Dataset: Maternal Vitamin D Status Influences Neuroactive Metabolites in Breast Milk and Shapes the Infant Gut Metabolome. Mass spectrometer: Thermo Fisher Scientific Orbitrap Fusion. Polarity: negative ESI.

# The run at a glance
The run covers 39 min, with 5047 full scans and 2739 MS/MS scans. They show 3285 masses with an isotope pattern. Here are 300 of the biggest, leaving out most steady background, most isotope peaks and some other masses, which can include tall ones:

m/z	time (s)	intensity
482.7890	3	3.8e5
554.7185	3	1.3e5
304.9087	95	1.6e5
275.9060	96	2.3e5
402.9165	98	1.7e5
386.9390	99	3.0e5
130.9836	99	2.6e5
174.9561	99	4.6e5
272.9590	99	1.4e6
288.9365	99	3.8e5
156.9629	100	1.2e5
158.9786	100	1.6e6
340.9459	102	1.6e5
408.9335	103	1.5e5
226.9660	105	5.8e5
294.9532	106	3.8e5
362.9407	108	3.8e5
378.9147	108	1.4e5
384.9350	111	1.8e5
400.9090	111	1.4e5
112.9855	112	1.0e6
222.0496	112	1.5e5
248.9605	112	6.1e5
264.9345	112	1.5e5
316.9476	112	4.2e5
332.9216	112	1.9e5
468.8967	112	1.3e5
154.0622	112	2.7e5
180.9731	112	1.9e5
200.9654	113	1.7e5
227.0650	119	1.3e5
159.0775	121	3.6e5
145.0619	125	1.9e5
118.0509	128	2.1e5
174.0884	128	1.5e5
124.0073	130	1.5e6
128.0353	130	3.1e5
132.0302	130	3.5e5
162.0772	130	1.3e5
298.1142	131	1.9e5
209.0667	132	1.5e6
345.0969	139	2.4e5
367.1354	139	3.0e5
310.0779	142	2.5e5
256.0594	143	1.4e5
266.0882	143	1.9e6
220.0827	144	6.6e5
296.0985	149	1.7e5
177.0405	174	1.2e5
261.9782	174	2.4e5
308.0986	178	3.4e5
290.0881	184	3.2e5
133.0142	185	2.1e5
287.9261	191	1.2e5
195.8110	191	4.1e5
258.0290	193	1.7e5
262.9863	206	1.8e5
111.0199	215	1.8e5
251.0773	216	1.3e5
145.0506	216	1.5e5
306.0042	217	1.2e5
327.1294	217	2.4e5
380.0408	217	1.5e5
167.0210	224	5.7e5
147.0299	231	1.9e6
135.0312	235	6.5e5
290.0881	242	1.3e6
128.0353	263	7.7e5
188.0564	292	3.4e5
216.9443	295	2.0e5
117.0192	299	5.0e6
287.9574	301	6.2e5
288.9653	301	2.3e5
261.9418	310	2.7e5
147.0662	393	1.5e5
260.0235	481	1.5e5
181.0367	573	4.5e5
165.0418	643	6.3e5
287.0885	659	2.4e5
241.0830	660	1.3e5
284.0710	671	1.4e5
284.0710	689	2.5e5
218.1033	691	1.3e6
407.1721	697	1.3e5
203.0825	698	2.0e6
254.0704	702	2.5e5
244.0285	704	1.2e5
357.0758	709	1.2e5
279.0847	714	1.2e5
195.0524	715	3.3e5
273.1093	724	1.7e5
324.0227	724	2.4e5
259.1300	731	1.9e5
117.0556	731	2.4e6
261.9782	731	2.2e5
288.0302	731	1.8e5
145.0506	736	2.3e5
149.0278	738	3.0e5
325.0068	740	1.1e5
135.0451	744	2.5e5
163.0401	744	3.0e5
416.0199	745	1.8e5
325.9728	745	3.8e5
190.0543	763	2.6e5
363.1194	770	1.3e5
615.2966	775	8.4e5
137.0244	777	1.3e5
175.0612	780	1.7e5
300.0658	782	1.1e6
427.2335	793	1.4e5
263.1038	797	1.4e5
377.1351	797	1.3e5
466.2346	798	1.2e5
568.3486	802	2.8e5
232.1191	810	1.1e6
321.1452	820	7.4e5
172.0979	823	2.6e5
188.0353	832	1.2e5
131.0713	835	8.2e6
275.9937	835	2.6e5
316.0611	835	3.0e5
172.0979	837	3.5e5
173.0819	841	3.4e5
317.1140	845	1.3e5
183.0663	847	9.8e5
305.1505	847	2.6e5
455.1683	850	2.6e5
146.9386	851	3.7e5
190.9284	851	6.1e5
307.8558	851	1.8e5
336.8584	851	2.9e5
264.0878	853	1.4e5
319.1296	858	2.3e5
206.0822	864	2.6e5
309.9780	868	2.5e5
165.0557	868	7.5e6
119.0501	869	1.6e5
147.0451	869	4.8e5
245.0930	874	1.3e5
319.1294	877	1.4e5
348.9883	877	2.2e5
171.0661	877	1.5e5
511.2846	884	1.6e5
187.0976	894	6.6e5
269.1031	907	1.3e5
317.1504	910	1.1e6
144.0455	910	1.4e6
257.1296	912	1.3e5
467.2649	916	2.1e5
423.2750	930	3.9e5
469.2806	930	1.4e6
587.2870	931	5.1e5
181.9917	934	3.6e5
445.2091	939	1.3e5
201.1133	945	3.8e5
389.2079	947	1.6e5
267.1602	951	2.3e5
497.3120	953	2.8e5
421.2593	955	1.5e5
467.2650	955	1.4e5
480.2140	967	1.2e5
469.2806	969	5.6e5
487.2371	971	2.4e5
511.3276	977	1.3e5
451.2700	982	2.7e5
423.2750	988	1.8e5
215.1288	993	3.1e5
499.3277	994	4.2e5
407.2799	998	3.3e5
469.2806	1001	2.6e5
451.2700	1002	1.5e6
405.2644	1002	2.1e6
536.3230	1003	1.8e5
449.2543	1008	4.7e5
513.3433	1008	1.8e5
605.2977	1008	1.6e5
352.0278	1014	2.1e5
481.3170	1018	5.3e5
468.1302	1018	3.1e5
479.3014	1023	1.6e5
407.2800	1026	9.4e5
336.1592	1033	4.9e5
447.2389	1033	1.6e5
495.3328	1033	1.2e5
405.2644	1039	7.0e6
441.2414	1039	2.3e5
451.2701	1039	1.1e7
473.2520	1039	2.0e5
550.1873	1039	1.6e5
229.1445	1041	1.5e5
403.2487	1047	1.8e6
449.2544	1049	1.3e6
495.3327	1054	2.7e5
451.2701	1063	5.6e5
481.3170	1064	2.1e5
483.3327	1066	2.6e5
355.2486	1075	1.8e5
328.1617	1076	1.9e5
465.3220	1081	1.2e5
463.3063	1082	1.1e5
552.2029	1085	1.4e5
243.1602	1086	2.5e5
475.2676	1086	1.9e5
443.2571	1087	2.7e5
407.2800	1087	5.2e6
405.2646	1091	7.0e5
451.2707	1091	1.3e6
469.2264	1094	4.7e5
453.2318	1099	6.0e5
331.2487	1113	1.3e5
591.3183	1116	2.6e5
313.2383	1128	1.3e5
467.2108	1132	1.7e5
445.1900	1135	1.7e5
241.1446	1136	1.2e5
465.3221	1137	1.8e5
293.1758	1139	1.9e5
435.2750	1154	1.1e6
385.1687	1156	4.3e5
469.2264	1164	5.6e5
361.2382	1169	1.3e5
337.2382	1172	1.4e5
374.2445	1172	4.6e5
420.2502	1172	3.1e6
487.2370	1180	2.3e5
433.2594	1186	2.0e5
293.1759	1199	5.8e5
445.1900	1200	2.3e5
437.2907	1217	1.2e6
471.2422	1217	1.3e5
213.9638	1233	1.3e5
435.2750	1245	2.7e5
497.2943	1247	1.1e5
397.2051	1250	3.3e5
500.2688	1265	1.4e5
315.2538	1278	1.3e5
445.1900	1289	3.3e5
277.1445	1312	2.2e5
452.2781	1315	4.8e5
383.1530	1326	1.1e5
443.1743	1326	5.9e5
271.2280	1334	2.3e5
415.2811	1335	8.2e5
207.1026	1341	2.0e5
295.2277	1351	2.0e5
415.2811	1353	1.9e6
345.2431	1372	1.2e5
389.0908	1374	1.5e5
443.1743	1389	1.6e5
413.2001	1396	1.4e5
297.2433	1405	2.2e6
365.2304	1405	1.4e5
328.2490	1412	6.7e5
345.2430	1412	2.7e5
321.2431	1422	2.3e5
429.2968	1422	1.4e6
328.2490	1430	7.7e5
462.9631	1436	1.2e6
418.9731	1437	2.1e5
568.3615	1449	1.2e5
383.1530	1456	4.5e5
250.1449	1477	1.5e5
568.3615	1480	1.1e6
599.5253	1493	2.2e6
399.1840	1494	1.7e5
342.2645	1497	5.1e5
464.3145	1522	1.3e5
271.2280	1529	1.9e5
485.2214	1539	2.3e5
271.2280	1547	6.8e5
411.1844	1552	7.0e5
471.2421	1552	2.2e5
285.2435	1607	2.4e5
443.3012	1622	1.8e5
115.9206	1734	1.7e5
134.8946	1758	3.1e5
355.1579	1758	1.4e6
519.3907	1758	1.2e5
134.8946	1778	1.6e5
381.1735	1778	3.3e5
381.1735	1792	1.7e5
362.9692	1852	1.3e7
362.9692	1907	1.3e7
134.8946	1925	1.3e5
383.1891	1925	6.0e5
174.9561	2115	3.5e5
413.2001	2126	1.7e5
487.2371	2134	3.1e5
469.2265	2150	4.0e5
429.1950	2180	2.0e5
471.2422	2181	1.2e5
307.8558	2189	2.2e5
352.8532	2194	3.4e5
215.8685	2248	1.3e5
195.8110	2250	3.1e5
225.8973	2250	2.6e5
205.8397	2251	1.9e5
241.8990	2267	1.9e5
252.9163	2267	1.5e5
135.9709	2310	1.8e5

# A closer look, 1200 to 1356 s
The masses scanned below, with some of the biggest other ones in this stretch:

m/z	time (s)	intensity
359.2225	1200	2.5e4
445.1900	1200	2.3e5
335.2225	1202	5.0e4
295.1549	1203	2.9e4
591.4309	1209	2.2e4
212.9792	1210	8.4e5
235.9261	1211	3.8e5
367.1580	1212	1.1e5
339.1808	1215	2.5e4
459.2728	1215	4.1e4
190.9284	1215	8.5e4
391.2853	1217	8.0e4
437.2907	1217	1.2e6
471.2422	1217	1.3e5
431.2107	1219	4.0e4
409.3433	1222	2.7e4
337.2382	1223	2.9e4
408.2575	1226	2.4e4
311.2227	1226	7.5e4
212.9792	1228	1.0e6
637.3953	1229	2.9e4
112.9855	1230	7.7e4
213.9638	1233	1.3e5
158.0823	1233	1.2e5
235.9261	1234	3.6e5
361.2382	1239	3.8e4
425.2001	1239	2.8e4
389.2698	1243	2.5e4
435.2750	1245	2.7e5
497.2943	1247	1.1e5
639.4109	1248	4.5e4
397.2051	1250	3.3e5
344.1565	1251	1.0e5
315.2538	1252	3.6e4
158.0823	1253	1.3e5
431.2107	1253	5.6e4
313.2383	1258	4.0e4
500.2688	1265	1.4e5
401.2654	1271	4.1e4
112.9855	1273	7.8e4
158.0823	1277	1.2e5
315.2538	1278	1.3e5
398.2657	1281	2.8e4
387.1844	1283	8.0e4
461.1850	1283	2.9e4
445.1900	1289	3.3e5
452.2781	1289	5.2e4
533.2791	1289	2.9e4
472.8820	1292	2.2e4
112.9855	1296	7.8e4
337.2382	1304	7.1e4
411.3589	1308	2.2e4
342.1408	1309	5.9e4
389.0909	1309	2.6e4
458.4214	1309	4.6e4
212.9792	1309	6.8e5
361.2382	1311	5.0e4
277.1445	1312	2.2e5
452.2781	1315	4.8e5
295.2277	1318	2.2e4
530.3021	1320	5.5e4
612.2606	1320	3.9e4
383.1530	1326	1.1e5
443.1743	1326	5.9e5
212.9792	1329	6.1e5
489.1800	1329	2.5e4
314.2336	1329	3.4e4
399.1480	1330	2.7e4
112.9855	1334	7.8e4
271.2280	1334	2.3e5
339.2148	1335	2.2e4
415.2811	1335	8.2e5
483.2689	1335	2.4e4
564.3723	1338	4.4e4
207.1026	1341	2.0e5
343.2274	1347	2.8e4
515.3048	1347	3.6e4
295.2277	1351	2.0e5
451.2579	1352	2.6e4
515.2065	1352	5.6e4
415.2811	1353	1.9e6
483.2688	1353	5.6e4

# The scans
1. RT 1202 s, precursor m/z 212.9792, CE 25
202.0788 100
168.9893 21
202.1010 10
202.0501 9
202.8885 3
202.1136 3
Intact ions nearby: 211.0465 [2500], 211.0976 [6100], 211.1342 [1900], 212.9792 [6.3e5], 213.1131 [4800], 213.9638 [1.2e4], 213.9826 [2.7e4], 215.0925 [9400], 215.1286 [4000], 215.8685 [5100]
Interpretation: Composition C4F7O2-; not identified further. Some main peaks are unassigned, so the spectrum may be mixed.

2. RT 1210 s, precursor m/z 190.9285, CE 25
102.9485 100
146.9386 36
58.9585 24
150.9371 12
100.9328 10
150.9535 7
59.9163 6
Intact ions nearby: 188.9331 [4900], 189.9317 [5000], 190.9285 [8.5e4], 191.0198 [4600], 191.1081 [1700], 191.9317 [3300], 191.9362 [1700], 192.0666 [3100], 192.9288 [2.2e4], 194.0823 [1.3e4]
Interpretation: Reads as inorganic or metal-containing ion. (p = 0.80)

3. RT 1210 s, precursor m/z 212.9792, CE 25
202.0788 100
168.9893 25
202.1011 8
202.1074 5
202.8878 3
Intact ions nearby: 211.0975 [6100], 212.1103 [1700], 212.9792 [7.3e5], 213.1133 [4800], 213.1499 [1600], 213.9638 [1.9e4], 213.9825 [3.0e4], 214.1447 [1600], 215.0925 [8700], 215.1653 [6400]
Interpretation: Composition C4F7O2-; not identified further. Some main peaks are unassigned, so the spectrum may be mixed.

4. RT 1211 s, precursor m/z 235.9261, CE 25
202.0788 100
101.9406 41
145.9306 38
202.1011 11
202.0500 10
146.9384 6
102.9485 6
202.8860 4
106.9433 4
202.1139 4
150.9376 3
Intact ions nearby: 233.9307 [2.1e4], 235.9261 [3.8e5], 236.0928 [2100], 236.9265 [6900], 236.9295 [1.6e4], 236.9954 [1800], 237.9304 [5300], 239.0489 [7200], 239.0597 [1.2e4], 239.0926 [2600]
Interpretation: Reads as inorganic or metal-containing ion. (p = 0.80)

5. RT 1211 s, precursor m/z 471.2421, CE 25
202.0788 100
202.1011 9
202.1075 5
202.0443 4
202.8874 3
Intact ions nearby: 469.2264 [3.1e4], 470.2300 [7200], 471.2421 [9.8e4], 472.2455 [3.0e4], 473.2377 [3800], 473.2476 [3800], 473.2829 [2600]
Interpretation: Tentative composition C24H39O7S-. (p = 0.50).
Possible structures for C24H40O7S [M-H]- (probability): Chenodeoxycholic acid sulfate, CC(CCC(=O)O)C1CCC2C3C(OS(=O)(=O)O)CC4CC(O)CCC4(C)C3CCC12C: 0.08; deoxycholic acid 12-sulfate, CC(CCC(=O)O)C1CCC2C3CCC4CC(O)CCC4(C)C3CC(OS(=O)(=O)O)C12C: 0.07; deoxycholic acid sulfate, CC(CCC(=O)OS(=O)(=O)O)C1CCC2C3C(O)CC4CCCCC4(C)C3CC(O)C12C: 0.05; CC(CCC(=O)O)C1CCC2C3CCC4CC(OS(=O)(=O)O)CCC4(C)C3CC(O)C12C: 0.03; not listed: 0.77

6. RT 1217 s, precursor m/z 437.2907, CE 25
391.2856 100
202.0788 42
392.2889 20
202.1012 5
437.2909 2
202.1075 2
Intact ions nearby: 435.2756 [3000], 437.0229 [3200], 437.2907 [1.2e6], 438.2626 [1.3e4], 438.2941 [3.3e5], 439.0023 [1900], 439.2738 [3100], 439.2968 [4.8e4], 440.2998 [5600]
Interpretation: Composition C25H41O6-; not identified further. (p = 0.98). Class: Steroids and steroid derivatives.
Peaks: 391.2856 = C24H39O4-; 437.2909 = precursor

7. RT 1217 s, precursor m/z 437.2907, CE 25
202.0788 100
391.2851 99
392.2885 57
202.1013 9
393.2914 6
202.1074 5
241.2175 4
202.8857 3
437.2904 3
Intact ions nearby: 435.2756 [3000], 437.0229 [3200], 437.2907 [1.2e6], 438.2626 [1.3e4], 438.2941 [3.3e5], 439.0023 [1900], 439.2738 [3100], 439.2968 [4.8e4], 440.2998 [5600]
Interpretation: Tentative composition C25H41O6-. (p = 0.50).
Peaks: 241.2175 = C15H29O2-; 391.2851 = C24H39O4-; 437.2904 = precursor

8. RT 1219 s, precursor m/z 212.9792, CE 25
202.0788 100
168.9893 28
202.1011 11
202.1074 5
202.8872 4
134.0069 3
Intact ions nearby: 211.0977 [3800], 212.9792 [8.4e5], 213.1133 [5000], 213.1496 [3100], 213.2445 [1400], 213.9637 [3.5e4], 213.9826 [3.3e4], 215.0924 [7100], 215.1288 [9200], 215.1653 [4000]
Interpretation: Composition C4F7O2-; not identified further. Some main peaks are unassigned, so the spectrum may be mixed.

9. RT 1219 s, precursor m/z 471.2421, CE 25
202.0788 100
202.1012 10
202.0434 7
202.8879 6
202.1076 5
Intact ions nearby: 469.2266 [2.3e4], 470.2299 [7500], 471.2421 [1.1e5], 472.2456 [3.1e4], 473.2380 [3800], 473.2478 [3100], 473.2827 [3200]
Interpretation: Tentative composition C24H39O7S-. (p = 0.50).
Possible structures for C24H40O7S [M-H]- (probability): Chenodeoxycholic acid sulfate, CC(CCC(=O)O)C1CCC2C3C(OS(=O)(=O)O)CC4CC(O)CCC4(C)C3CCC12C: 0.08; deoxycholic acid 12-sulfate, CC(CCC(=O)O)C1CCC2C3CCC4CC(O)CCC4(C)C3CC(OS(=O)(=O)O)C12C: 0.07; deoxycholic acid sulfate, CC(CCC(=O)OS(=O)(=O)O)C1CCC2C3C(O)CC4CCCCC4(C)C3CC(O)C12C: 0.05; CC(CCC(=O)O)C1CCC2C3CCC4CC(OS(=O)(=O)O)CCC4(C)C3CC(O)C12C: 0.03; not listed: 0.77

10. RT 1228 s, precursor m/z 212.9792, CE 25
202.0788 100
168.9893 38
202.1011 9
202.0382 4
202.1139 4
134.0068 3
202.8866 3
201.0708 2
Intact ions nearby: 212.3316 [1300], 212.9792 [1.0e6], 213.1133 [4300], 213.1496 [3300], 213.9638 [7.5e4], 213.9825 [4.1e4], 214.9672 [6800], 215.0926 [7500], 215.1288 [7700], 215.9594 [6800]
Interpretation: Composition C4F7O2-; not identified further. Some main peaks are unassigned, so the spectrum may be mixed.

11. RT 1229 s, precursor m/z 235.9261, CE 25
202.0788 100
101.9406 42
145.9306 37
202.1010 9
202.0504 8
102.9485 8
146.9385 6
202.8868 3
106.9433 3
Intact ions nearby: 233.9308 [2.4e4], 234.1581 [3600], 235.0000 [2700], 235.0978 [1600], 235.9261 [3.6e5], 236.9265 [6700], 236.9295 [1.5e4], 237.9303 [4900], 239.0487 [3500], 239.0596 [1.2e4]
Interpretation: Reads as inorganic or metal-containing ion. (p = 0.80)

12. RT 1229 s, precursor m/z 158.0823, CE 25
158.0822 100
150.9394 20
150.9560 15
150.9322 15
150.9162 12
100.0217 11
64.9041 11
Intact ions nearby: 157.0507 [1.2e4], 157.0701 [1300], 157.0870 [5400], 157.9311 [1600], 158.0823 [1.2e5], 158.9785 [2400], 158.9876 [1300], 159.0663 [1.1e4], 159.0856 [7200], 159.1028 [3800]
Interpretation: Tentative composition C7H12NO3-.

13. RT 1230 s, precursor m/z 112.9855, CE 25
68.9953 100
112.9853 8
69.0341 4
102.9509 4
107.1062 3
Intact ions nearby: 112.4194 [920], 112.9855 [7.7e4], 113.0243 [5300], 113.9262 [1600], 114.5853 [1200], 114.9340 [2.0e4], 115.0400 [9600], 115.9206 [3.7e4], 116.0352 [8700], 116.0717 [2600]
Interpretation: Ion C2F3O2-, likely [M-H]- of C2HF3O2; structure open. (p = 0.99). Class: Carboxylic acids and derivatives.
Peaks: 68.9953 = CF3-; 112.9853 = precursor
Possible structures for C2HF3O2 [M-H]- (probability): Trifluoroacetic acid, O=C(O)C(F)(F)F: 0.48; 2,2-difluoro-2-hydroxyacetyl fluoride, O=C(F)C(O)(F)F: 0.10; difluoromethyl carbonofluoridate, O=C(F)OC(F)F: 0.05; not listed: 0.37

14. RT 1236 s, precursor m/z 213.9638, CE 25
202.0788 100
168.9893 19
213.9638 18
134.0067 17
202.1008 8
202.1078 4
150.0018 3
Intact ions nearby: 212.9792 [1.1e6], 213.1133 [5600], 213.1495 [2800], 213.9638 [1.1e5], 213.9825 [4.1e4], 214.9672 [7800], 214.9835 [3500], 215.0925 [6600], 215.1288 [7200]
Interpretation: Composition C7H4NO3S2-; not identified further. Some main peaks are unassigned, so the spectrum may be mixed.

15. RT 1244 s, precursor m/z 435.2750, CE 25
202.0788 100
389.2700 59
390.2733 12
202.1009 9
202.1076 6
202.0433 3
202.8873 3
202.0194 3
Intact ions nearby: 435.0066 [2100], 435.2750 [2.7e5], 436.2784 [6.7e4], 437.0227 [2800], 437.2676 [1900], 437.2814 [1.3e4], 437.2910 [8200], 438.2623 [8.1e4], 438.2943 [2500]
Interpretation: Composition C25H39O6-; not identified further. (p = 0.90). Class: Steroids and steroid derivatives.
Peaks: 389.2700 = C24H37O4-

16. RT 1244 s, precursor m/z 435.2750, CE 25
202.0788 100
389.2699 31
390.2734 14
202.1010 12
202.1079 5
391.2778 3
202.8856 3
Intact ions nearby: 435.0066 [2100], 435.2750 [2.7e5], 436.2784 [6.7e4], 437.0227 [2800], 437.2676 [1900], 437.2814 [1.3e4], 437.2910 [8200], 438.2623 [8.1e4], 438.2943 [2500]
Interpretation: Composition C25H39O6-; not identified further. (p = 0.90). Class: Steroids and steroid derivatives.
Peaks: 389.2699 = C24H37O4-

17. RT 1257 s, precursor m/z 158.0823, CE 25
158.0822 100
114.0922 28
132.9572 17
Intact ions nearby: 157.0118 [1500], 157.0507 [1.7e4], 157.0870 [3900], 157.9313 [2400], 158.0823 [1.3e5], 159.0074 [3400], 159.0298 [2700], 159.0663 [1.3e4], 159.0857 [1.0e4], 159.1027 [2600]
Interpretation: Ion C7H12NO3-, likely [M-H]- of C7H13NO3; structure open. This scan alone may not settle the call. (p = 0.78).
Peaks: 114.0922 = C6H12NO-; 158.0822 = precursor

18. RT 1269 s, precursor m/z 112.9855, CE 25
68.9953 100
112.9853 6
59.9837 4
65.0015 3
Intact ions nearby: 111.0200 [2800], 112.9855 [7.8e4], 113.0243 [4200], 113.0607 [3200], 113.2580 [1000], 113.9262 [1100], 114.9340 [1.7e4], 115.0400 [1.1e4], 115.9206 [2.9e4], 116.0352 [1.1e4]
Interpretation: Ion C2F3O2-, likely [M-H]- of C2HF3O2; structure open. (p = 0.99). Class: Carboxylic acids and derivatives.
Peaks: 68.9953 = CF3-; 112.9853 = precursor
Possible structures for C2HF3O2 [M-H]- (probability): Trifluoroacetic acid, O=C(O)C(F)(F)F: 0.50; 2,2-difluoro-2-hydroxyacetyl fluoride, O=C(F)C(O)(F)F: 0.10; difluoromethyl carbonofluoridate, O=C(F)OC(F)F: 0.05; not listed: 0.35

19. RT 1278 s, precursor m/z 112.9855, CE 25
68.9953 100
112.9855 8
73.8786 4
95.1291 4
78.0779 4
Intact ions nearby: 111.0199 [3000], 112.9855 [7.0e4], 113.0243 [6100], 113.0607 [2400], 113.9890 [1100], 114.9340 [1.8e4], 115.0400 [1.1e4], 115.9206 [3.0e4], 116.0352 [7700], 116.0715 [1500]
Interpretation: Ion C2F3O2-, likely [M-H]- of C2HF3O2; structure open. (p = 0.98). Class: Carboxylic acids and derivatives.
Peaks: 68.9953 = CF3-; 112.9855 = precursor
Possible structures for C2HF3O2 [M-H]- (probability): Trifluoroacetic acid, O=C(O)C(F)(F)F: 0.49; 2,2-difluoro-2-hydroxyacetyl fluoride, O=C(F)C(O)(F)F: 0.10; difluoromethyl carbonofluoridate, O=C(F)OC(F)F: 0.05; not listed: 0.36

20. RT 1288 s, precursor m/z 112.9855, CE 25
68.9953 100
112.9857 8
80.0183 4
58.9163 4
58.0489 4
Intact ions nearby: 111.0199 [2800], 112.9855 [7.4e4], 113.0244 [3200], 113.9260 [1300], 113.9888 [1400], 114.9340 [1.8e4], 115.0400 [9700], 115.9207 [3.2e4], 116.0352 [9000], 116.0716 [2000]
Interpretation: [M-H]- of C2HF3O2; best candidate, uncertain: Trifluoroacetic acid, O=C(O)C(F)(F)F. (p = 0.51). Class: Carboxylic acids and derivatives.
Peaks: 68.9953 = CF3-; 112.9857 = precursor
Possible structures for C2HF3O2 [M-H]- (probability): Trifluoroacetic acid, O=C(O)C(F)(F)F: 0.51; 2,2-difluoro-2-hydroxyacetyl fluoride, O=C(F)C(O)(F)F: 0.10; difluoromethyl carbonofluoridate, O=C(F)OC(F)F: 0.04; not listed: 0.35

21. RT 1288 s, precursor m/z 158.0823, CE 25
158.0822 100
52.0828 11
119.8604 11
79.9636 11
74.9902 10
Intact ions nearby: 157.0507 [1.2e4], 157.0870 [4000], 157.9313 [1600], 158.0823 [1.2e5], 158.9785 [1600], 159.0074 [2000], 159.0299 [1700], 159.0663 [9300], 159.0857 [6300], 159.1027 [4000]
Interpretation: Tentative composition C7H12NO3-.

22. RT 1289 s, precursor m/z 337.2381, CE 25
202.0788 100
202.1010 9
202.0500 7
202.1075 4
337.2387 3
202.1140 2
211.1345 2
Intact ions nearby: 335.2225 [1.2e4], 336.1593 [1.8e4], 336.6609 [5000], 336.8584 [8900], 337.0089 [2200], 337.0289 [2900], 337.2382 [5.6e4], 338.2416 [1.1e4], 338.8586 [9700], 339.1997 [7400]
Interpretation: Tentative composition C20H33O4-. Some main peaks are unassigned, so the spectrum may be mixed.

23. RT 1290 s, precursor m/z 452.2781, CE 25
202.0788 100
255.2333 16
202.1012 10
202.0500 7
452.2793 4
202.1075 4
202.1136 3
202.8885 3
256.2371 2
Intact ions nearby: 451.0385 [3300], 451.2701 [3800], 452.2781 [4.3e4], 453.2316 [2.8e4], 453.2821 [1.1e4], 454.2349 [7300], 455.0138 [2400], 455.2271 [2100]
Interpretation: Likely the lipid LPE 16:0 (C21H44NO7P, [M-H]-). (p = 0.72).
Peaks: 255.2333 = C16H31O2-; 452.2793 = precursor

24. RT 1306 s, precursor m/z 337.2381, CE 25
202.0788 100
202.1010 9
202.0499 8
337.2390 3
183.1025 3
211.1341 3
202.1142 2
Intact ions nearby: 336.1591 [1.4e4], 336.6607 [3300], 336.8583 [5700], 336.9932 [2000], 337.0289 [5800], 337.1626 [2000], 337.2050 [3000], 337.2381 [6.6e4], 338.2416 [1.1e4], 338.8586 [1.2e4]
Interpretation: Tentative composition C20H33O4-. Some main peaks are unassigned, so the spectrum may be mixed.

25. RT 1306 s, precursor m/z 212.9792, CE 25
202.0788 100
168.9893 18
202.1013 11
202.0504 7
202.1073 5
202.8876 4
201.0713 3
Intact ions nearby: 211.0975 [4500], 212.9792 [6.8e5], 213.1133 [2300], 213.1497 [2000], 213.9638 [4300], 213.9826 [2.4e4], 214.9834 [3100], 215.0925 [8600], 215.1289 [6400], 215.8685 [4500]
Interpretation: Composition C4F7O2-; not identified further. Some main peaks are unassigned, so the spectrum may be mixed.

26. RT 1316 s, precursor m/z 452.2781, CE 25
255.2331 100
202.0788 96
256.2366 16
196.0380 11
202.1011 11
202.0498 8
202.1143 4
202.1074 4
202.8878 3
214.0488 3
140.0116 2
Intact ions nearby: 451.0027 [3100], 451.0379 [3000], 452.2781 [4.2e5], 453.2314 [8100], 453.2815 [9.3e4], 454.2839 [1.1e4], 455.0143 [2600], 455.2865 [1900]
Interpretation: LPE 16:0, C21H44NO7P, [M-H]-; lysophosphatidylethanolamine by its class-specific fragments.
Peaks: 196.0380 = C5H11NO5P-; 255.2331 = C16H31O2-

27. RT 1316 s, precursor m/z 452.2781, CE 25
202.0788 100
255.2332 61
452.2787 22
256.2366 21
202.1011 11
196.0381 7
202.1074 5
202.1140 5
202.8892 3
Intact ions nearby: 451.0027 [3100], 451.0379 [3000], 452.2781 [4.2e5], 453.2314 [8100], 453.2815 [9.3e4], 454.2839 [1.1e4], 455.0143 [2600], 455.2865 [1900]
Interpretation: lysophosphatidylethanolamine; LPE 16:0; C21H44NO7P; [M-H]-.
Peaks: 196.0381 = C5H11NO5P-; 255.2332 = C16H31O2-; 452.2787 = precursor

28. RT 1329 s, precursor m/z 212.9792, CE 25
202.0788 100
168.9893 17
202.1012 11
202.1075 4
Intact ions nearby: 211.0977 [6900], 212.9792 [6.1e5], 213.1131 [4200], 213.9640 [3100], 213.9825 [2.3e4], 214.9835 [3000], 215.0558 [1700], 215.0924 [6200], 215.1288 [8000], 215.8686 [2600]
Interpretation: Composition C4F7O2-; not identified further. Some main peaks are unassigned, so the spectrum may be mixed.

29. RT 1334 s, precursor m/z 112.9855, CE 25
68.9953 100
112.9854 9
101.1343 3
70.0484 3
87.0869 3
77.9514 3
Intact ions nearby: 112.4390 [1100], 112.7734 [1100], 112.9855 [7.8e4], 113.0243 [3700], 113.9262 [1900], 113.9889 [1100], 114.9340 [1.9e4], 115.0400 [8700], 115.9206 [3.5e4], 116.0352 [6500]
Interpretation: [M-H]- of C2HF3O2; best candidate, uncertain: Trifluoroacetic acid, O=C(O)C(F)(F)F. (p = 0.51). Class: Carboxylic acids and derivatives.
Peaks: 68.9953 = CF3-; 112.9854 = precursor
Possible structures for C2HF3O2 [M-H]- (probability): Trifluoroacetic acid, O=C(O)C(F)(F)F: 0.51; 2,2-difluoro-2-hydroxyacetyl fluoride, O=C(F)C(O)(F)F: 0.10; 3,3,4-trifluorodioxetane, FC1OOC1(F)F: 0.04; not listed: 0.35

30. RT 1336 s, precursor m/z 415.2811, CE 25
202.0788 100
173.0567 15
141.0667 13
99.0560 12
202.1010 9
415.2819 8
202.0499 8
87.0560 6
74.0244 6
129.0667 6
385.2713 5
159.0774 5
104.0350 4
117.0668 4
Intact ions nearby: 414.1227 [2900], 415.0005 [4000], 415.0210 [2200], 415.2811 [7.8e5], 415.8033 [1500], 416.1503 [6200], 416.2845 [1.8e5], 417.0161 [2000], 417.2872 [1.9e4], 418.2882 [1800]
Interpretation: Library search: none. No confident formula.

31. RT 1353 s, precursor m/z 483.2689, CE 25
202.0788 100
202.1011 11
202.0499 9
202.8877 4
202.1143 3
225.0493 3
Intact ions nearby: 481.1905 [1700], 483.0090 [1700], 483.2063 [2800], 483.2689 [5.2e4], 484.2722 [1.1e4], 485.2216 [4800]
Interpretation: Tentative composition C22H40N2NaO8-. This ion alone may not settle the call. (p = 0.64).
Peaks: 202.0499 = C11H8NO3-

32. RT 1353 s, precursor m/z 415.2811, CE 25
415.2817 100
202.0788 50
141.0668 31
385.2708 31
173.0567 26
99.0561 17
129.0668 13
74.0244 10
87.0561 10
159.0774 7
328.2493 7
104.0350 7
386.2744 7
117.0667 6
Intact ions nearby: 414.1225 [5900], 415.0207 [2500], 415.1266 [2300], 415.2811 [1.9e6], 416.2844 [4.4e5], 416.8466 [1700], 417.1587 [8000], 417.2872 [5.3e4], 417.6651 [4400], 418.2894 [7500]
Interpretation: Ion C21H39N2O6-, likely [M-H]- of C21H40N2O6; structure open. (p = 0.96). Class: Carboxylic acids and derivatives.
Peaks: 74.0244 = C2H4NO2-; 87.0561 = C3H7N2O-; 99.0561 = C4H7N2O-; 104.0350 = C3H6NO3-; 117.0667 = C4H9N2O2-; 129.0668 = C5H9N2O2-; 141.0668 = C6H9N2O2-; 159.0774 = C6H11N2O3-; 173.0567 = C6H9N2O4-; 328.2493 = C18H34NO4-; 385.2708 = C20H37N2O5-; 415.2817 = precursor
Possible structures for C21H40N2O6 [M-H]- (probability): CCCCCCCCCCCCCC(O)CC(=O)NCC(=O)NC(CO)C(=O)O (in silico): 0.15; CC(C)CCCCCCCCCCC(O)CC(=O)NCC(=O)NC(CO)C(=O)O (in silico): 0.03; not listed: 0.82

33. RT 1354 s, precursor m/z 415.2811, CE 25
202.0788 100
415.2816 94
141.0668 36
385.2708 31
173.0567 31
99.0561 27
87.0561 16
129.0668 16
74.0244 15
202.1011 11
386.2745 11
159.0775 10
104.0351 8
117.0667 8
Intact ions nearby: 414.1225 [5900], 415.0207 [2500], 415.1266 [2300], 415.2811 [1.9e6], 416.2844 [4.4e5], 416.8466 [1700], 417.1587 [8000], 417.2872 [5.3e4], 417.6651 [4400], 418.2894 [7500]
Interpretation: Ion C21H39N2O6-, likely [M-H]- of C21H40N2O6; structure open. (p = 0.93). Class: Carboxylic acids and derivatives. This scan alone may not settle the call.
Peaks: 74.0244 = C2H4NO2-; 87.0561 = C3H7N2O-; 99.0561 = C4H7N2O-; 104.0351 = C3H6NO3-; 117.0667 = C4H9N2O2-; 129.0668 = C5H9N2O2-; 141.0668 = C6H9N2O2-; 159.0775 = C6H11N2O3-; 173.0567 = C6H9N2O4-; 385.2708 = C20H37N2O5-; 415.2816 = precursor
Possible structures for C21H40N2O6 [M-H]- (probability): CCCCCCCCCCCCCC(O)CC(=O)NCC(=O)NC(CO)C(=O)O (in silico): 0.13; CC(C)CCCCCCCCCCC(O)CC(=O)NCC(=O)NC(CO)C(=O)O (in silico): 0.03; not listed: 0.84

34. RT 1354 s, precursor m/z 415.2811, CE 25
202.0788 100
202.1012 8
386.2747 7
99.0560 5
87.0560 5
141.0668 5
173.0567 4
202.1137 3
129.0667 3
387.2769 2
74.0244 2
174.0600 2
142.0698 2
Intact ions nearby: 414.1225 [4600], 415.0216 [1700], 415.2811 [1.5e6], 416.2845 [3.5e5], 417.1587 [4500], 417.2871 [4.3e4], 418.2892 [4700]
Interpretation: Ion C21H39N2O6-, likely [M-H]- of C21H40N2O6; structure open. (p = 0.93). Class: Carboxylic acids and derivatives. This scan alone may not settle the call.
Peaks: 87.0560 = C3H7N2O-; 99.0560 = C4H7N2O-; 141.0668 = C6H9N2O2-; 173.0567 = C6H9N2O4-
Possible structures for C21H40N2O6 [M-H]- (probability): CCCCCCCCCCCCCC(O)CC(=O)NCC(=O)NC(CO)C(=O)O (in silico): 0.13; CC(C)CCCCCCCCCCC(O)CC(=O)NCC(=O)NC(CO)C(=O)O (in silico): 0.03; not listed: 0.84

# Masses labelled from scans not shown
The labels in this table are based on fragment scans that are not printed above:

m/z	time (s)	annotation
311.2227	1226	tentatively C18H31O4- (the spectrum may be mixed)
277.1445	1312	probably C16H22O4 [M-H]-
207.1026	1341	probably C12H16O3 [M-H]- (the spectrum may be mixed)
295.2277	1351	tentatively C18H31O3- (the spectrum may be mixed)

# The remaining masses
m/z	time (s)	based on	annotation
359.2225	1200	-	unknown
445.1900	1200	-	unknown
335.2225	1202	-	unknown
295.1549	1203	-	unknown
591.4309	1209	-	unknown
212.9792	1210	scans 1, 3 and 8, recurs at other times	probably C4F7O2- (the spectrum may be mixed) (perhaps background, or a peak's tail)
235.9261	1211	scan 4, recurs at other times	probably an inorganic or metal-containing ion (perhaps background, or a peak's tail)
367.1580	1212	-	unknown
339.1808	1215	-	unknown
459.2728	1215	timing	probably [M-H+HCOONa]- of the molecule that gives 437.2907 (C24H40O4)
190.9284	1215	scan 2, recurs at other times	probably an inorganic or metal-containing ion (perhaps background, or a peak's tail)
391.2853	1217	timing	probably [M-H]- of the molecule that gives 437.2907 (C24H40O4)
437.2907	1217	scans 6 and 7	C25H41O6-, which with 391.2853 and 459.2728 fits [M+HCOO]- of C24H40O4
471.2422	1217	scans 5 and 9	tentatively C24H39O7S-
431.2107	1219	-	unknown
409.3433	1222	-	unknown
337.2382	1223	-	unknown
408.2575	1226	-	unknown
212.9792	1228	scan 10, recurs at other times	probably C4F7O2- (the spectrum may be mixed) (perhaps background, or a peak's tail)
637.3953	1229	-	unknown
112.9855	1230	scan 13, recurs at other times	probably C2HF3O2 [M-H]- (perhaps background, or a peak's tail)
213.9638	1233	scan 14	probably C7H4NO3S2- (the spectrum may be mixed)
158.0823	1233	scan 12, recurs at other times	tentatively C7H12NO3- (perhaps background, or a peak's tail)
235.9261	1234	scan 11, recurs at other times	probably an inorganic or metal-containing ion (perhaps background, or a peak's tail)
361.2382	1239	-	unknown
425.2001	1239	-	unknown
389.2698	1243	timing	probably an in-source fragment of the molecule that gives 435.2750 (C25H39O6-)
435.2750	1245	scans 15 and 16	C25H39O6-
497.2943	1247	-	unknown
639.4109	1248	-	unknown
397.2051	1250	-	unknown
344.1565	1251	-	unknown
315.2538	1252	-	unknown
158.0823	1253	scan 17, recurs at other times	probably C7H13NO3 [M-H]- (perhaps background, or a peak's tail)
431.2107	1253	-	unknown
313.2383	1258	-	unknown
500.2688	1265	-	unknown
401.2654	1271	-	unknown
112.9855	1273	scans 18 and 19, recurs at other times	probably C2HF3O2 [M-H]- (perhaps background, or a peak's tail)
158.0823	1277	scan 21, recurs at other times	tentatively C7H12NO3- (perhaps background, or a peak's tail)
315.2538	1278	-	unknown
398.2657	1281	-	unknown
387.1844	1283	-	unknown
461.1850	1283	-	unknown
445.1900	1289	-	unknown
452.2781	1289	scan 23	likely LPE 16:0, C21H44NO7P [M-H]-
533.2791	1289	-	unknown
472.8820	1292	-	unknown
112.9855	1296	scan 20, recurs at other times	tentatively Trifluoroacetic acid, C2HF3O2 [M-H]-, usually a lab contaminant (perhaps background, or a peak's tail)
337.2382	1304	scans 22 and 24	tentatively C20H33O4- (the spectrum may be mixed)
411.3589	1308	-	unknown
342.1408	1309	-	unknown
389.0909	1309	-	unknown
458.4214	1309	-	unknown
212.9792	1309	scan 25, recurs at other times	probably C4F7O2- (the spectrum may be mixed) (perhaps background, or a peak's tail)
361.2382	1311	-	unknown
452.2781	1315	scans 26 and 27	LPE 16:0, C21H44NO7P [M-H]-
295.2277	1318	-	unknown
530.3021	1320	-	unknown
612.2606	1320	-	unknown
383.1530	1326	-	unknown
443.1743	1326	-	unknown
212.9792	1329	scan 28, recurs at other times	probably C4F7O2- (the spectrum may be mixed) (perhaps background, or a peak's tail)
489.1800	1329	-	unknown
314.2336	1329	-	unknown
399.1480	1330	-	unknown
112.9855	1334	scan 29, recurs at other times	tentatively Trifluoroacetic acid, C2HF3O2 [M-H]-, usually a lab contaminant (perhaps background, or a peak's tail)
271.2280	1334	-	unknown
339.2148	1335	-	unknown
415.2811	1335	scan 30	unknown
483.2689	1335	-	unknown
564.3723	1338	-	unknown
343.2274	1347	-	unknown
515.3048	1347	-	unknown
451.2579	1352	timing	probably [M+Cl]- of the molecule that gives 415.2811 (C21H40N2O6)
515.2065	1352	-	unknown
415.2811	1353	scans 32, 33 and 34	probably C21H40N2O6 [M-H]-
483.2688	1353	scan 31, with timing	probably [M-H+HCOONa]- of the molecule that gives 415.2811 (C21H40N2O6)

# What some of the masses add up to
- At 1217 s, 3 masses probably come from one molecule, C24H40O4: 437.2907 [M+HCOO]-, 391.2853 [M-H]- and 459.2728 [M-H+HCOONa]-.
- At 1353 s, 3 masses probably come from one molecule, C21H40N2O6: 415.2811 [M-H]-, 451.2579 [M+Cl]- and 483.2688 [M-H+HCOONa]-.